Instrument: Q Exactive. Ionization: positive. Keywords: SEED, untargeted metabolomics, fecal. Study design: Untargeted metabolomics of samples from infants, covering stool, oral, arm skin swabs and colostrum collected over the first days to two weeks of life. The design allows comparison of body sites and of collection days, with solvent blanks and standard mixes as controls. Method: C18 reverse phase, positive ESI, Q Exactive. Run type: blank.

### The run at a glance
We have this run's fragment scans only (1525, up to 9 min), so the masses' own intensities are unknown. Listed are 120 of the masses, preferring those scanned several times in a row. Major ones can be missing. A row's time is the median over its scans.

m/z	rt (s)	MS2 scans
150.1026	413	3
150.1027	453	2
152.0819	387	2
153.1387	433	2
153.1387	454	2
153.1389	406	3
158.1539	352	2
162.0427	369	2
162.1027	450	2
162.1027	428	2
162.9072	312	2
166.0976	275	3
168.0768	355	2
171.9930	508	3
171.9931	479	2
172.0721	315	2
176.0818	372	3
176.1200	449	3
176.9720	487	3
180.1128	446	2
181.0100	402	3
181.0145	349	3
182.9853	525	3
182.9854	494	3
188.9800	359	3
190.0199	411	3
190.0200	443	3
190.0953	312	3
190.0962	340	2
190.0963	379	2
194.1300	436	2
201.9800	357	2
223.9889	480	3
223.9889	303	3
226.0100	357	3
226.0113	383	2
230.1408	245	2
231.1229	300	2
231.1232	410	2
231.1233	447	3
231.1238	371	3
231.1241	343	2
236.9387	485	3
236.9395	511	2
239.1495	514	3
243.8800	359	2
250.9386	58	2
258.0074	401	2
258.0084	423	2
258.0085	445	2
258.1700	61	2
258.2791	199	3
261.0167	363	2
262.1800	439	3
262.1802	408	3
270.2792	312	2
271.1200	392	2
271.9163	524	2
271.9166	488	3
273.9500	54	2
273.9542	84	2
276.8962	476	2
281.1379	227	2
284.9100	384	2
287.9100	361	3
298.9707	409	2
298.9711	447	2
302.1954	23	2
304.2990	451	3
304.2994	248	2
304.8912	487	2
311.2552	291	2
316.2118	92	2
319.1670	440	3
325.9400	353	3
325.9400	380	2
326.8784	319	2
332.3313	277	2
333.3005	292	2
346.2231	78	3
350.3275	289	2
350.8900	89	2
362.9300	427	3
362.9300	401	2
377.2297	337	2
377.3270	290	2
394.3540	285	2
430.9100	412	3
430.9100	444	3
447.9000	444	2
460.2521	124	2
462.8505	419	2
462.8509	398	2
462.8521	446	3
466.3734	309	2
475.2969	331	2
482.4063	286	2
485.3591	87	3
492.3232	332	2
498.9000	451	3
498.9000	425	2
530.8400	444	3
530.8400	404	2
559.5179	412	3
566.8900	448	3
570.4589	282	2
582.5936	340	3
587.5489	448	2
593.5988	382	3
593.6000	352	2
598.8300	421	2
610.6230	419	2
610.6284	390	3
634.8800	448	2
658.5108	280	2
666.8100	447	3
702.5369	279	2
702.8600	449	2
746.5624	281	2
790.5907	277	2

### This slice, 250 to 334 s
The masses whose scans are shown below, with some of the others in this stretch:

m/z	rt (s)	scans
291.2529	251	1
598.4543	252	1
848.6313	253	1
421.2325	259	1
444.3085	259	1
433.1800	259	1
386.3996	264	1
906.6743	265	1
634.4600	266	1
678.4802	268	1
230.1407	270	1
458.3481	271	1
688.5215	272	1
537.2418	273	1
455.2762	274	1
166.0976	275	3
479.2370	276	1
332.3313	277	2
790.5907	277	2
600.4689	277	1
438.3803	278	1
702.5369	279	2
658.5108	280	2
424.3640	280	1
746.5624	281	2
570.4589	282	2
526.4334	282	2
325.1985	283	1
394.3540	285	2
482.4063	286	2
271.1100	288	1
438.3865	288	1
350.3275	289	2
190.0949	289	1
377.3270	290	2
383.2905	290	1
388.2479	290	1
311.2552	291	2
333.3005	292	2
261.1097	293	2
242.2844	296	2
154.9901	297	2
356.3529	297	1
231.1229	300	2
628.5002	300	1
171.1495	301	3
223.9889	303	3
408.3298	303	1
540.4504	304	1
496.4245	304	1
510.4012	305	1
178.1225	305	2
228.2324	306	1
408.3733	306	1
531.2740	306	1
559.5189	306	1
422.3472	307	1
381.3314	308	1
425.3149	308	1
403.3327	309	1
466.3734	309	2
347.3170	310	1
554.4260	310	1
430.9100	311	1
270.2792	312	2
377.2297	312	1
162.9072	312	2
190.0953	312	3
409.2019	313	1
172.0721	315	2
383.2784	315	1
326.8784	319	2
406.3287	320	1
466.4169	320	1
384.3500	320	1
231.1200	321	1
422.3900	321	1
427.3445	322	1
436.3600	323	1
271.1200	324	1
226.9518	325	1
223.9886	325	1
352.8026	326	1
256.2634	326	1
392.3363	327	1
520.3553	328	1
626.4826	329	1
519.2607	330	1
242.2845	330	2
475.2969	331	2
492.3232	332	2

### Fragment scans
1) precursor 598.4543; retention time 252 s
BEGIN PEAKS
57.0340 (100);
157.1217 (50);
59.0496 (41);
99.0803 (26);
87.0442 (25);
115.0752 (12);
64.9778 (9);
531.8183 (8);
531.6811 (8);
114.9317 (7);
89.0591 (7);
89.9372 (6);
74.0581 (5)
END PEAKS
Tentative composition C30H64NO10+. Confidence 0.58.
Chance of each structure for C30H60O10 [M+NH4]+:
  C=CCOCC(C)OCC(C)OCC(C)OCC(C)OCC(C)OCC(C)OCC(C)OCC(C)OCC(C)O (in silico), p=0.11
  not listed, p=0.89
Annotated peaks:
  157.1217: C9H17O2+
  115.0752: C6H11O2+
  99.0803: C6H11O+
  89.0591: C4H9O2+
  87.0442: C4H7O2+
  59.0496: C3H7O+
  57.0340: C3H5O+

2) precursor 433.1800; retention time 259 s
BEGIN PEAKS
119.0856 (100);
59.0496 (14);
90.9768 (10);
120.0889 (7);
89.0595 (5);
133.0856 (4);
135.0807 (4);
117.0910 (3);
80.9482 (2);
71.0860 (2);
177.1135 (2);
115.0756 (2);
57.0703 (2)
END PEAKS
By mass alone: 119.0856 C9H11+, 89.0595 C4H9O2+, 59.0496 C3H7O+. Ranked ion formulas (unconfirmed): C22H29N2O5S+, score 0.36.

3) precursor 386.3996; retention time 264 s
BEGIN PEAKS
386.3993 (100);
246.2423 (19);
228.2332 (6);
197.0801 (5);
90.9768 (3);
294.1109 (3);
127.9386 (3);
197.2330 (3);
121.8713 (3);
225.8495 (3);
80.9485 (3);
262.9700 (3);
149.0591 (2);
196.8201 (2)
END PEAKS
Ion C24H52NO2+, likely [M+H]+ of C24H51NO2; structure open.

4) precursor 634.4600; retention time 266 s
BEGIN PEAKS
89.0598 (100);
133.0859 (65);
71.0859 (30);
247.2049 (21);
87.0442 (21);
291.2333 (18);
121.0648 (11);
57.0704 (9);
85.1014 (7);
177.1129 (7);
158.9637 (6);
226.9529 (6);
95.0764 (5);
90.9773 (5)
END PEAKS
By mass alone: 89.0598 C4H9O2+, 87.0442 C4H7O2+, 85.1014 C6H13+, 71.0859 C5H11+, 57.0704 C4H9+.

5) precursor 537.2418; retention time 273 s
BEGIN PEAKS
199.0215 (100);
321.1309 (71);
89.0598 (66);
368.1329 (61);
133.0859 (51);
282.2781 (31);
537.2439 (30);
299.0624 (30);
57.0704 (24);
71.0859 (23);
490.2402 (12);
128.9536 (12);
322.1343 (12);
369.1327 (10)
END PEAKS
By mass alone: 89.0598 C4H9O2+, 71.0859 C5H11+, 57.0704 C4H9+.

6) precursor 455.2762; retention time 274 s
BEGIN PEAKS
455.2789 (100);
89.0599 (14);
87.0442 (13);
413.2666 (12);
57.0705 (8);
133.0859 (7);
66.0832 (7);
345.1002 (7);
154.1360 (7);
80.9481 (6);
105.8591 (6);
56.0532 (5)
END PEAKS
Tentatively CC(C)c1ccc2c(c1)CCC1C(C)(C(=O)OCCOCCOCCO)CCCC21C (C26H40O5, [M+Na]+). This ion alone may not settle the call. Confidence 0.63.
Annotated peaks:
  455.2789: precursor
  413.2666: C24H38NaO4+ (C2H2O lost)
  87.0442: C4H7O2+
  57.0705: C4H9+

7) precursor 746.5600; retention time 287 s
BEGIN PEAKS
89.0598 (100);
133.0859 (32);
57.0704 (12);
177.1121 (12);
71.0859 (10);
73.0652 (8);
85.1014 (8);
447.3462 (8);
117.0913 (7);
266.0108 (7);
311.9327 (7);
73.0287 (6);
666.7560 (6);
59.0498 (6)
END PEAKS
Ion C37H80NO13+, likely [M+NH4]+ of C37H76O13; structure open. Confidence 0.82. Likely class: Organooxygen compounds.
Chance of each structure for C37H76O13 [M+NH4]+:
  CCCCCCCCCCCCCOCCOCCOCCOCCOCCOCCOCCOCCOCCOCCOCCOCCO, p=0.46
  CC(C)CCCCCCCCCCOCCOCCOCCOCCOCCOCCOCCOCCOCCOCCOCCOCCO, p=0.04
  not listed, p=0.50
Annotated peaks:
  177.1121: C8H17O4+
  133.0859: C6H13O3+
  117.0913: C6H13O2+
  89.0598: C4H9O2+
  85.1014: C6H13+
  73.0652: C4H9O+
  73.0287: C3H5O2+
  71.0859: C5H11+
  59.0498: C3H7O+
  57.0704: C4H9+

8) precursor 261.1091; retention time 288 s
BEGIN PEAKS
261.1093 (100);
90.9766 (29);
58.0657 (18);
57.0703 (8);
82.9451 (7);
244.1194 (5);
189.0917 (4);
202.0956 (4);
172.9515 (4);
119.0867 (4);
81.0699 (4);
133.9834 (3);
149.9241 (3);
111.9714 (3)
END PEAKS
Tentative composition C13H18NaO4+. This ion alone may not settle the call.

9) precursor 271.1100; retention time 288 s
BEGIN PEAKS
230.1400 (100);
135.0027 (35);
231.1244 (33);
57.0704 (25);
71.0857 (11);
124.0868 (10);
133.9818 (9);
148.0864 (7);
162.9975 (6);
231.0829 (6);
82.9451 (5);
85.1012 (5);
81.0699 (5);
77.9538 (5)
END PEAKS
By mass alone: 85.1012 C6H13+, 81.0699 C6H9+, 71.0857 C5H11+, 57.0704 C4H9+.

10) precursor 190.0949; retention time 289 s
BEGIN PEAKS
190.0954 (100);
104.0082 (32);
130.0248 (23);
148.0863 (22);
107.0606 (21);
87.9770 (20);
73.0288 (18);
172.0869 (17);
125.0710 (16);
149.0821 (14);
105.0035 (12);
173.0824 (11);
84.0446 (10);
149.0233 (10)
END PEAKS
By mass alone: 84.0446 C4H6NO+.

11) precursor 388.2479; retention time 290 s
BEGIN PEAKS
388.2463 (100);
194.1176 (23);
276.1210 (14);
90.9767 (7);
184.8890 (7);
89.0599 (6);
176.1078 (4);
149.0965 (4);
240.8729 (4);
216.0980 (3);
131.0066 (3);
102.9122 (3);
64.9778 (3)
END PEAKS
Ion C21H35NNaO4+, likely [M+Na]+ of C21H35NO4; structure open. This ion alone may not settle the call. Confidence 0.89.
Annotated peaks:
  388.2463: precursor
  276.1210: C13H19NNaO4+
  194.1176: C11H16NO2+
  176.1078: C11H14NO+
  149.0965: C10H13O+

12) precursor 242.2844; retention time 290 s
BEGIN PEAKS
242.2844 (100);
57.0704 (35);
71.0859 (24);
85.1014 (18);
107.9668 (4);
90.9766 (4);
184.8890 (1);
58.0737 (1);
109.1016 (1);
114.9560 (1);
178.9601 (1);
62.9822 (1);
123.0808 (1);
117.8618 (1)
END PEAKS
Ion formula C16H36N+; adduct and structure open. Confidence 0.98. Likely class: Organonitrogen compounds. This scan alone may not settle the call.
Annotated peaks:
  242.2844: precursor
  85.1014: C6H13+
  71.0859: C5H11+
  57.0704: C4H9+

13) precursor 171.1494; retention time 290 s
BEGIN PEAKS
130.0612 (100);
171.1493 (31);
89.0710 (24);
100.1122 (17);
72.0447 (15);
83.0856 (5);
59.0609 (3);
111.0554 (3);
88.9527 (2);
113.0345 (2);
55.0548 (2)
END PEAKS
Ion C9H19N2O+, likely [M+H]+ of C9H18N2O; structure open. Much of the strong signal is not assigned to this ion.

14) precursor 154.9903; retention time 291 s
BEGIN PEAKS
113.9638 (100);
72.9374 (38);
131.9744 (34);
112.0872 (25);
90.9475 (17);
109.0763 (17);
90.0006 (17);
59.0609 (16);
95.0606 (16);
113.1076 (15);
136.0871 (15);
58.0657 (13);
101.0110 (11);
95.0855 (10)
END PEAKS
Probably not a sample metabolite as such: iron adduct ion, FeC4H7N2O+. Confidence 0.94.

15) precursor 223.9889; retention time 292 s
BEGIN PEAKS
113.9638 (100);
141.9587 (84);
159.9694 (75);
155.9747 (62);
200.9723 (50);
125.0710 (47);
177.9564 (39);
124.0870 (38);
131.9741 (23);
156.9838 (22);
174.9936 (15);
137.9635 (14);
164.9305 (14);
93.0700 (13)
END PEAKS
Likely inorganic or metal-containing ion. Confidence 0.80.

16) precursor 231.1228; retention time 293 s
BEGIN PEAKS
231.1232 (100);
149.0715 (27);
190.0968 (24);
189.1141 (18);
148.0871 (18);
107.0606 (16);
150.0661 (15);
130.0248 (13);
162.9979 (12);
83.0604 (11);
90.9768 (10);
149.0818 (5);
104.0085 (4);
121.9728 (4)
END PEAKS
Tentative composition C12H15N4O+. This scan alone may not settle the call. Confidence 0.88.
Annotated peaks:
  231.1232: precursor
  190.0968: C10H12N3O+ (C2H3N lost)
  189.1141: C10H13N4+ (C2H2O lost)
  150.0661: C7H8N3O+ (C5H7N lost)
  149.0818: C7H9N4+ (C5H6O lost)
  149.0715: C8H9N2O+ (C4H6N2 lost)
  148.0871: C8H10N3+ (C4H5NO lost)
  107.0606: C6H7N2+
  83.0604: C4H7N2+

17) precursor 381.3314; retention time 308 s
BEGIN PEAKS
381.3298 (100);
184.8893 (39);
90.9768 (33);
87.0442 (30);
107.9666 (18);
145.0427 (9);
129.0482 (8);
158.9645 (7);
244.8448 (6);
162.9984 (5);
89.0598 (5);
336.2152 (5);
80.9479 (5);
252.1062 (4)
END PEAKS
By mass alone: 89.0598 C4H9O2+, 87.0442 C4H7O2+.

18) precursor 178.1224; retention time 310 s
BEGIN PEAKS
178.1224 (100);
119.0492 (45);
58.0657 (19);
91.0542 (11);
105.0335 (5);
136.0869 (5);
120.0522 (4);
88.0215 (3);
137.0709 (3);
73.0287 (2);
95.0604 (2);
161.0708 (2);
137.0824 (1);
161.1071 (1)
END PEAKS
Ion formula C11H16NO+; adduct and structure open. This scan alone may not settle the call. Confidence 0.97.
Chance of each structure for C11H16NO [M]+:
  (2-formylphenyl)methyl-trimethylazanium, C[N+](C)(C)Cc1ccccc1C=O, p=0.07
  (3-formylphenyl)methyl-trimethylazanium, C[N+](C)(C)Cc1cccc(C=O)c1, p=0.04
  not listed, p=0.89
Annotated peaks:
  178.1224: precursor
  119.0492: C8H7O+ (C3H9N lost)
  105.0335: C7H5O+ (C4H11N lost)
  91.0542: C7H7+ (C4H9NO lost)
  58.0657: C3H8N+

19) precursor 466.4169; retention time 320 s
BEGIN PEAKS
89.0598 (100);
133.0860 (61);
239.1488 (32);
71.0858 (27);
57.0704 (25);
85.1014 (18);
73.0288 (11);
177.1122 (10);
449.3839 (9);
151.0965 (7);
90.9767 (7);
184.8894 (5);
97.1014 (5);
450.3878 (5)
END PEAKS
By mass alone: 89.0598 C4H9O2+, 85.1014 C6H13+, 73.0288 C3H5O2+, 71.0858 C5H11+, 57.0704 C4H9+.

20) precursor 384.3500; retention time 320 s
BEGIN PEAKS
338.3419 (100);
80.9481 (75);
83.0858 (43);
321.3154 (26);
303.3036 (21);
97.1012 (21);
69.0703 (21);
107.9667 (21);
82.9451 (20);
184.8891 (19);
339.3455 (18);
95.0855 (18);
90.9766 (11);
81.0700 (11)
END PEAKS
Tentative composition C23H46NO3+. Confidence 0.88.
Annotated peaks:
  338.3419: C22H44NO+ (CH2O2 lost)
  321.3154: C22H41O+ (CH5NO2 lost)
  303.3036: C22H39+
  97.1012: C7H13+
  95.0855: C7H11+
  83.0858: C6H11+
  81.0700: C6H9+
  69.0703: C5H9+

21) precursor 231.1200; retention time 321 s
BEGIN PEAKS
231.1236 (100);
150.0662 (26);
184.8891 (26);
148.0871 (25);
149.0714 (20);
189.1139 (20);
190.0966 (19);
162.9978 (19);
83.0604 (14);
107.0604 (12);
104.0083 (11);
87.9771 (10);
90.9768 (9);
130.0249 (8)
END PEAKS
By mass alone: 107.0604 C6H7N2+, 83.0604 C4H7N2+.

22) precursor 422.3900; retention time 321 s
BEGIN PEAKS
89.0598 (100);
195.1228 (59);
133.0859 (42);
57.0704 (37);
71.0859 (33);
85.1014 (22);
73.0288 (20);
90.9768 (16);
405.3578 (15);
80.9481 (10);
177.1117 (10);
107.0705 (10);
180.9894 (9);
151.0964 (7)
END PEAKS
By mass alone: 107.0705 C4H11O3+, 89.0598 C4H9O2+, 85.1014 C6H13+, 73.0288 C3H5O2+, 71.0859 C5H11+, 57.0704 C4H9+.

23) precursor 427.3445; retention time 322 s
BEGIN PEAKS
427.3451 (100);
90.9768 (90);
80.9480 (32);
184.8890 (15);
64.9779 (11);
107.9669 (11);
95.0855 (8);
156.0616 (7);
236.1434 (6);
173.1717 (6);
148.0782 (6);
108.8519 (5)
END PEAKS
Tentative composition C25H47O5+. This scan alone may not settle the call. Much of the strong signal is not assigned to this ion.

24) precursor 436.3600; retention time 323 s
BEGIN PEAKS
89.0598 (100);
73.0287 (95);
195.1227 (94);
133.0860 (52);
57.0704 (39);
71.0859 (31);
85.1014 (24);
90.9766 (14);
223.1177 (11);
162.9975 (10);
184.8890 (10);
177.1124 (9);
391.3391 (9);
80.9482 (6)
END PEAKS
Ion C23H50NO6+, likely [M+NH4]+ of C23H46O6; structure open. Confidence 0.89. Likely class: Carboxylic acids and derivatives.
Chance of each structure for C23H46O6 [M+NH4]+:
  CCCCCCCCCCCCCCOCCOCCOCCOCCOC=O (in silico), p=0.21
  not listed, p=0.79
Annotated peaks:
  223.1177: C9H19O6+
  195.1227: C8H19O5+
  85.1014: C6H13+
  73.0287: C3H5O2+
  71.0859: C5H11+
  57.0704: C4H9+

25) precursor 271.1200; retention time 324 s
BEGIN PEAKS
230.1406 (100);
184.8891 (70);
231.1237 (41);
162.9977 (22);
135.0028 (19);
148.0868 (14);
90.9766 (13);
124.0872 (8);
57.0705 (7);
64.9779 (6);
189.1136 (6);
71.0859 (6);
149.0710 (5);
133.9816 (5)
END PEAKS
By mass alone: 71.0859 C5H11+, 57.0705 C4H9+.

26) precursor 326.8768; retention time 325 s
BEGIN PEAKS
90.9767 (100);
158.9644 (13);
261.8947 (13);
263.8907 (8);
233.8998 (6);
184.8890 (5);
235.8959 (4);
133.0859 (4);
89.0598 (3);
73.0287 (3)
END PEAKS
Likely inorganic or metal-containing ion. Confidence 0.80.

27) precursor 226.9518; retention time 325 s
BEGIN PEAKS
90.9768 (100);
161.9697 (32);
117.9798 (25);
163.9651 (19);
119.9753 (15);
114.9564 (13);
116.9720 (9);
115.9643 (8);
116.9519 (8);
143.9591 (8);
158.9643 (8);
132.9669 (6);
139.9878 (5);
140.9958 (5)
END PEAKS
Likely salt cluster ion. Confidence 0.80.

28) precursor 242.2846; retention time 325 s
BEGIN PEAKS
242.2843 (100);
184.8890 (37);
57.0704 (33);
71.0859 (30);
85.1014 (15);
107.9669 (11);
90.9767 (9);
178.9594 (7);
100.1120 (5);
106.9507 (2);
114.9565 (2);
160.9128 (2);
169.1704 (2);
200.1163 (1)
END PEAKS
Ion formula C16H36N+; adduct and structure open. Confidence 0.96. Likely class: Organonitrogen compounds. This scan alone may not settle the call.
Annotated peaks:
  242.2843: precursor
  100.1120: C6H14N+
  85.1014: C6H13+
  71.0859: C5H11+
  57.0704: C4H9+

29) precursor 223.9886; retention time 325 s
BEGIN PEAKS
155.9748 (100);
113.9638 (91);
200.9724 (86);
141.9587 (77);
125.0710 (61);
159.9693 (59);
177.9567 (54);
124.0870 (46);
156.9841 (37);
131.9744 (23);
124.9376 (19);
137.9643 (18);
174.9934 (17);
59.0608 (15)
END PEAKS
Likely inorganic or metal-containing ion. Confidence 0.80.

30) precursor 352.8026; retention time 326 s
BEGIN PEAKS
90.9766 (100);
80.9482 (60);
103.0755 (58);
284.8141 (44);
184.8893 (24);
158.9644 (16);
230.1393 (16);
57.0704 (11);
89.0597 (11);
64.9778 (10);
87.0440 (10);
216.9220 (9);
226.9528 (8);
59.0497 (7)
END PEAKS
Likely inorganic or metal-containing ion. Confidence 0.80.

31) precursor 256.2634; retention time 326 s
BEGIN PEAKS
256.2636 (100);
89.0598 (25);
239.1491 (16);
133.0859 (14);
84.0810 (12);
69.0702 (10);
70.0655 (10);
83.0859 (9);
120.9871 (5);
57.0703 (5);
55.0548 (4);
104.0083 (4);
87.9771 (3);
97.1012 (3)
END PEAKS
Tentative composition C16H34NO+.

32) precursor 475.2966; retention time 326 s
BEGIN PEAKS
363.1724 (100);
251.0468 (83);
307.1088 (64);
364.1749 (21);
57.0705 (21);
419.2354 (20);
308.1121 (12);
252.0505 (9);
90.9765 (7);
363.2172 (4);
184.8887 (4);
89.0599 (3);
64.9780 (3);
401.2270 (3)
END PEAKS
Ion C28H44O4P+, likely [M+H]+ of C28H43O4P; structure open. Confidence 0.89. Likely class: Organic phosphoric acids and derivatives.
Annotated peaks:
  419.2354: C24H36O4P+ (C4H8 lost)
  363.1724: C20H28O4P+
  307.1088: C16H20O4P+
  251.0468: C12H12O4P+
  57.0705: C4H9+

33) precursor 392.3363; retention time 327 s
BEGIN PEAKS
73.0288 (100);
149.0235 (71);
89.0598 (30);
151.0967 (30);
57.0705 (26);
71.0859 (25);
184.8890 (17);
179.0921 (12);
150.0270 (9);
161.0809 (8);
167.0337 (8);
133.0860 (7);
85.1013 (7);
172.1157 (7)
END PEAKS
Ion C21H46NO5+, likely [M+NH4]+ of C21H42O5; structure open. Confidence 0.77.
Chance of each structure for C21H42O5 [M+NH4]+:
  CCCCCCCCCCCCCCOCCOCCOCCOC=O (in silico), p=0.19
  not listed, p=0.81
Annotated peaks:
  179.0921: C7H15O5+
  161.0809: C7H13O4+
  151.0967: C6H15O4+
  85.1013: C6H13+
  73.0288: C3H5O2+
  71.0859: C5H11+
  57.0705: C4H9+

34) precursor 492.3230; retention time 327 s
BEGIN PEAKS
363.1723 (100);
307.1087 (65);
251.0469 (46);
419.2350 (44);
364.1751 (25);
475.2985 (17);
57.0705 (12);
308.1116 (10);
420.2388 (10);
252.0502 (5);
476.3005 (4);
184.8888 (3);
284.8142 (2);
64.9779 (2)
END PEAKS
Appears at about the same time as scan 32, and the two masses fit one molecule, C28H43O4P, as [M+H]+ there and [M+NH4]+ here. Tentatively bis(2,4-ditert-butylphenyl) hydrogen phosphate, CC(C)(C)c1ccc(OP(=O)(O)Oc2ccc(C(C)(C)C)cc2C(C)(C)C)c(C(C)(C)C)c1 (C28H43O4P, [M+NH4]+). Confidence 0.64.
Chance of each structure for C28H43O4P [M+NH4]+:
  bis(2,4-ditert-butylphenyl) hydrogen phosphate, CC(C)(C)c1ccc(OP(=O)(O)Oc2ccc(C(C)(C)C)cc2C(C)(C)C)c(C(C)(C)C)c1, p=0.64
  bis(2,6-ditert-butylphenyl) hydrogen phosphate, CC(C)(C)c1cccc(C(C)(C)C)c1OP(=O)(O)Oc1c(C(C)(C)C)cccc1C(C)(C)C, p=0.04
  bis(3,5-ditert-butylphenyl) hydrogen phosphate, CC(C)(C)c1cc(OP(=O)(O)Oc2cc(C(C)(C)C)cc(C(C)(C)C)c2)cc(C(C)(C)C)c1, p=0.03
  not listed, p=0.29
Annotated peaks:
  475.2985: C28H44O4P+ (NH3 lost)
  419.2350: C24H36O4P+ (C4H11N lost)
  363.1723: C20H28O4P+
  307.1087: C16H20O4P+
  251.0469: C12H12O4P+
  57.0705: C4H9+

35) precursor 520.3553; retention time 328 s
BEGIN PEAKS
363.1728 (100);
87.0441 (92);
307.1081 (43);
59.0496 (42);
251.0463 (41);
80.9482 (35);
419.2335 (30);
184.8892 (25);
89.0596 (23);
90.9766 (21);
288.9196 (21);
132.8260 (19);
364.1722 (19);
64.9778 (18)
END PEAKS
Tentative composition C30H51NO4P+. This scan alone may not settle the call.

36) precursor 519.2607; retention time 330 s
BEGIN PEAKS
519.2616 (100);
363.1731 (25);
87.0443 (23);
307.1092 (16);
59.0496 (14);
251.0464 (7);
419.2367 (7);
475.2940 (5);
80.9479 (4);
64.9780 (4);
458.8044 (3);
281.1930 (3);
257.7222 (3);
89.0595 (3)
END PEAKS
Comes out with scan 34, and the two masses fit one molecule, C28H43O4P, as [M+NH4]+ there and [M+2Na-H]+ here. Going by this scan only: By mass alone: 89.0595 C4H9O2+, 87.0443 C4H7O2+, 59.0496 C3H7O+.

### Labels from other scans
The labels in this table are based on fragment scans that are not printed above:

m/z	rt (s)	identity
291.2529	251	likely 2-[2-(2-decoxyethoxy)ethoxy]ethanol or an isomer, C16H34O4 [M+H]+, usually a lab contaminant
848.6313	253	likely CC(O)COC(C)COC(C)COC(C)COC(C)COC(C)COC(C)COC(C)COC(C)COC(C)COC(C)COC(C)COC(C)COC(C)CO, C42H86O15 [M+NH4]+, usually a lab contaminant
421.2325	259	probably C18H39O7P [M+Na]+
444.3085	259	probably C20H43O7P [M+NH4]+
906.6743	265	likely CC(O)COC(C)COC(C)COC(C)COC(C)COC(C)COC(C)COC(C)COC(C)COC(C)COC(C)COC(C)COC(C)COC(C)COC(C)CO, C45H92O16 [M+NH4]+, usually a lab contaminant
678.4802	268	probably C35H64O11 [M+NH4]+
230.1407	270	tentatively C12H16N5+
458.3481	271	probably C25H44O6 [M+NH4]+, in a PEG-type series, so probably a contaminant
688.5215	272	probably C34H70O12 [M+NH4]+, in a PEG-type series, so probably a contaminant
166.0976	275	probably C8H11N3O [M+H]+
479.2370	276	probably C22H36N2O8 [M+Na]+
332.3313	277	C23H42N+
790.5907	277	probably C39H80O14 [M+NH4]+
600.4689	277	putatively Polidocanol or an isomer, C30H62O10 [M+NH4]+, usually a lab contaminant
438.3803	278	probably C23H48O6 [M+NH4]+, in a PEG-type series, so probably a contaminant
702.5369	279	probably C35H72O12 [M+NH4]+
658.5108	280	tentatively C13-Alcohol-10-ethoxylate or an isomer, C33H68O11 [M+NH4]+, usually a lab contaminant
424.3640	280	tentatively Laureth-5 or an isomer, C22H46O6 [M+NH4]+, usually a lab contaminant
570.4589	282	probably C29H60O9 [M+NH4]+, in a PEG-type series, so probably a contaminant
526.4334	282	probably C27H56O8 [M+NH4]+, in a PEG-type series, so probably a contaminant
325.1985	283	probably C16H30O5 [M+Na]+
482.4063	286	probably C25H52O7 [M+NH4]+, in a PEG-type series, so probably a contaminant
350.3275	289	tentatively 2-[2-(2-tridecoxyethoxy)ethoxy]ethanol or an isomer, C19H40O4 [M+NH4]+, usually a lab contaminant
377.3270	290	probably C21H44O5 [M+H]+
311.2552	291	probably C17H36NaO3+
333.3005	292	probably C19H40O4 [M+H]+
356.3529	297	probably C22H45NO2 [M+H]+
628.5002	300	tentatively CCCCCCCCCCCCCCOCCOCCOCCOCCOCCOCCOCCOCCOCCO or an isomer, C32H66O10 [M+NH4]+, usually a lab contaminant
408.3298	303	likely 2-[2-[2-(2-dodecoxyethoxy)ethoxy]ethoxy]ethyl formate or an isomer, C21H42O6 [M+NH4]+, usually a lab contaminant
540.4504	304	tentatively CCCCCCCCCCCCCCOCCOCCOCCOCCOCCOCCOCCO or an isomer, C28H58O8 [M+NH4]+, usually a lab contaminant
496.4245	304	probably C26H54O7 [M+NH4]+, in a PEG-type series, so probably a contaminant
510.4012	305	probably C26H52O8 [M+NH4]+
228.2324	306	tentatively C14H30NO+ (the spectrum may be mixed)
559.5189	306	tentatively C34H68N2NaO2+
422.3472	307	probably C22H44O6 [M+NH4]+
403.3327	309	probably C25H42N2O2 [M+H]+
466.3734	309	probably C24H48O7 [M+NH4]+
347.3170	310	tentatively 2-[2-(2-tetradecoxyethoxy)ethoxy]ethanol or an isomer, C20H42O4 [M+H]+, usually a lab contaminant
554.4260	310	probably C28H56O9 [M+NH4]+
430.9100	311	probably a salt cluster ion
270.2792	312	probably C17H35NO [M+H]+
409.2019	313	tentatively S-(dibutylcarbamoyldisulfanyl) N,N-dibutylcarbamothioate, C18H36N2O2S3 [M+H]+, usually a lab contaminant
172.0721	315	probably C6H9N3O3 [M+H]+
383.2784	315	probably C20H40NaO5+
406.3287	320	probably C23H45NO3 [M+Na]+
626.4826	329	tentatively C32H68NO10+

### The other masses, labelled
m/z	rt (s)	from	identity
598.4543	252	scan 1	tentatively C30H64NO10+
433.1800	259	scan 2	unlabelled
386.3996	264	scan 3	probably C24H51NO2 [M+H]+
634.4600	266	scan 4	unlabelled
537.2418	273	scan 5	unlabelled
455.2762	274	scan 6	tentatively CC(C)c1ccc2c(c1)CCC1C(C)(C(=O)OCCOCCOCCO)CCCC21C, C26H40O5 [M+Na]+, usually a lab contaminant
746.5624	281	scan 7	probably C37H76O13 [M+NH4]+
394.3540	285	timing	probably [M+NH4]+ of the molecule that gives 377.3270 (C21H44O5)
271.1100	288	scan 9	unlabelled
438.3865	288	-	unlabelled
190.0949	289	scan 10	unlabelled
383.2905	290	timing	probably [M+NH4]+ of the molecule that gives 388.2479 (C21H35NO4)
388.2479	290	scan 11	probably C21H35NO4 [M+Na]+
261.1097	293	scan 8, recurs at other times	tentatively C13H18NaO4+ (perhaps background, or a peak's tail)
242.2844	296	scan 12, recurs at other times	probably C16H36N+ (perhaps background, or a peak's tail)
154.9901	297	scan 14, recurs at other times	probably an iron adduct ion (perhaps background, or a peak's tail)
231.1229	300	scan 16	tentatively C12H15N4O+
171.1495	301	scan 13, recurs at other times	probably C9H18N2O [M+H]+ (the spectrum may be mixed) (perhaps background, or a peak's tail)
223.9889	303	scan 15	probably an inorganic or metal-containing ion
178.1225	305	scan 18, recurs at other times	probably C11H16NO+ (perhaps background, or a peak's tail)
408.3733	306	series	probably a PEG-type polymer or detergent, one of a series 44.026 Da apart in neutral mass
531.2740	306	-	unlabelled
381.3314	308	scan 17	unlabelled
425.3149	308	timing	probably [M+Na]+ of the molecule that gives 403.3327 (C25H42N2O2)
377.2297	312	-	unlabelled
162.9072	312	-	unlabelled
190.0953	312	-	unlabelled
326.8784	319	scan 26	probably an inorganic or metal-containing ion
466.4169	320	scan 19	unlabelled
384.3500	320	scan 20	tentatively C23H46NO3+
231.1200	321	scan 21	unlabelled
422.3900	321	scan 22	unlabelled
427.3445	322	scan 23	tentatively C25H47O5+ (the spectrum may be mixed)
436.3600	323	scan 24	probably C23H46O6 [M+NH4]+
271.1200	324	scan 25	unlabelled
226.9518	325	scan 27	probably a salt cluster ion
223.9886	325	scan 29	probably an inorganic or metal-containing ion
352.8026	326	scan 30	probably an inorganic or metal-containing ion
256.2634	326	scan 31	tentatively C16H34NO+
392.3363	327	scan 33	probably C21H42O5 [M+NH4]+
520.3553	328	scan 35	tentatively C30H51NO4P+
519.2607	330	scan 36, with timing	probably [M+2Na-H]+ of the molecule that gives 492.3232 (C28H43O4P), usually a lab contaminant
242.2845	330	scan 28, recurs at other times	probably C16H36N+ (perhaps background, or a peak's tail)
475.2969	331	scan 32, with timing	probably [M+H]+ of the molecule that gives 492.3232 (C28H43O4P), usually a lab contaminant
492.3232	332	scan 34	tentatively bis(2,4-ditert-butylphenyl) hydrogen phosphate, C28H43O4P [M+NH4]+, usually a lab contaminant

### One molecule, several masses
- At 290 s, 2 masses probably come from one molecule, C21H44O5: 377.3270 [M+H]+ and 394.3540 [M+NH4]+.
- At 290 s, 2 masses probably come from one molecule, C21H35NO4: 388.2479 [M+Na]+ and 383.2905 [M+NH4]+.
- At 309 s, 2 masses probably come from one molecule, C25H42N2O2: 403.3327 [M+H]+ and 425.3149 [M+Na]+.
- At 332 s, 3 masses probably come from one molecule, tentatively bis(2,4-ditert-butylphenyl) hydrogen phosphate (C28H43O4P), usually a lab contaminant: 492.3232 [M+NH4]+, 475.2969 [M+H]+ and 519.2607 [M+2Na-H]+.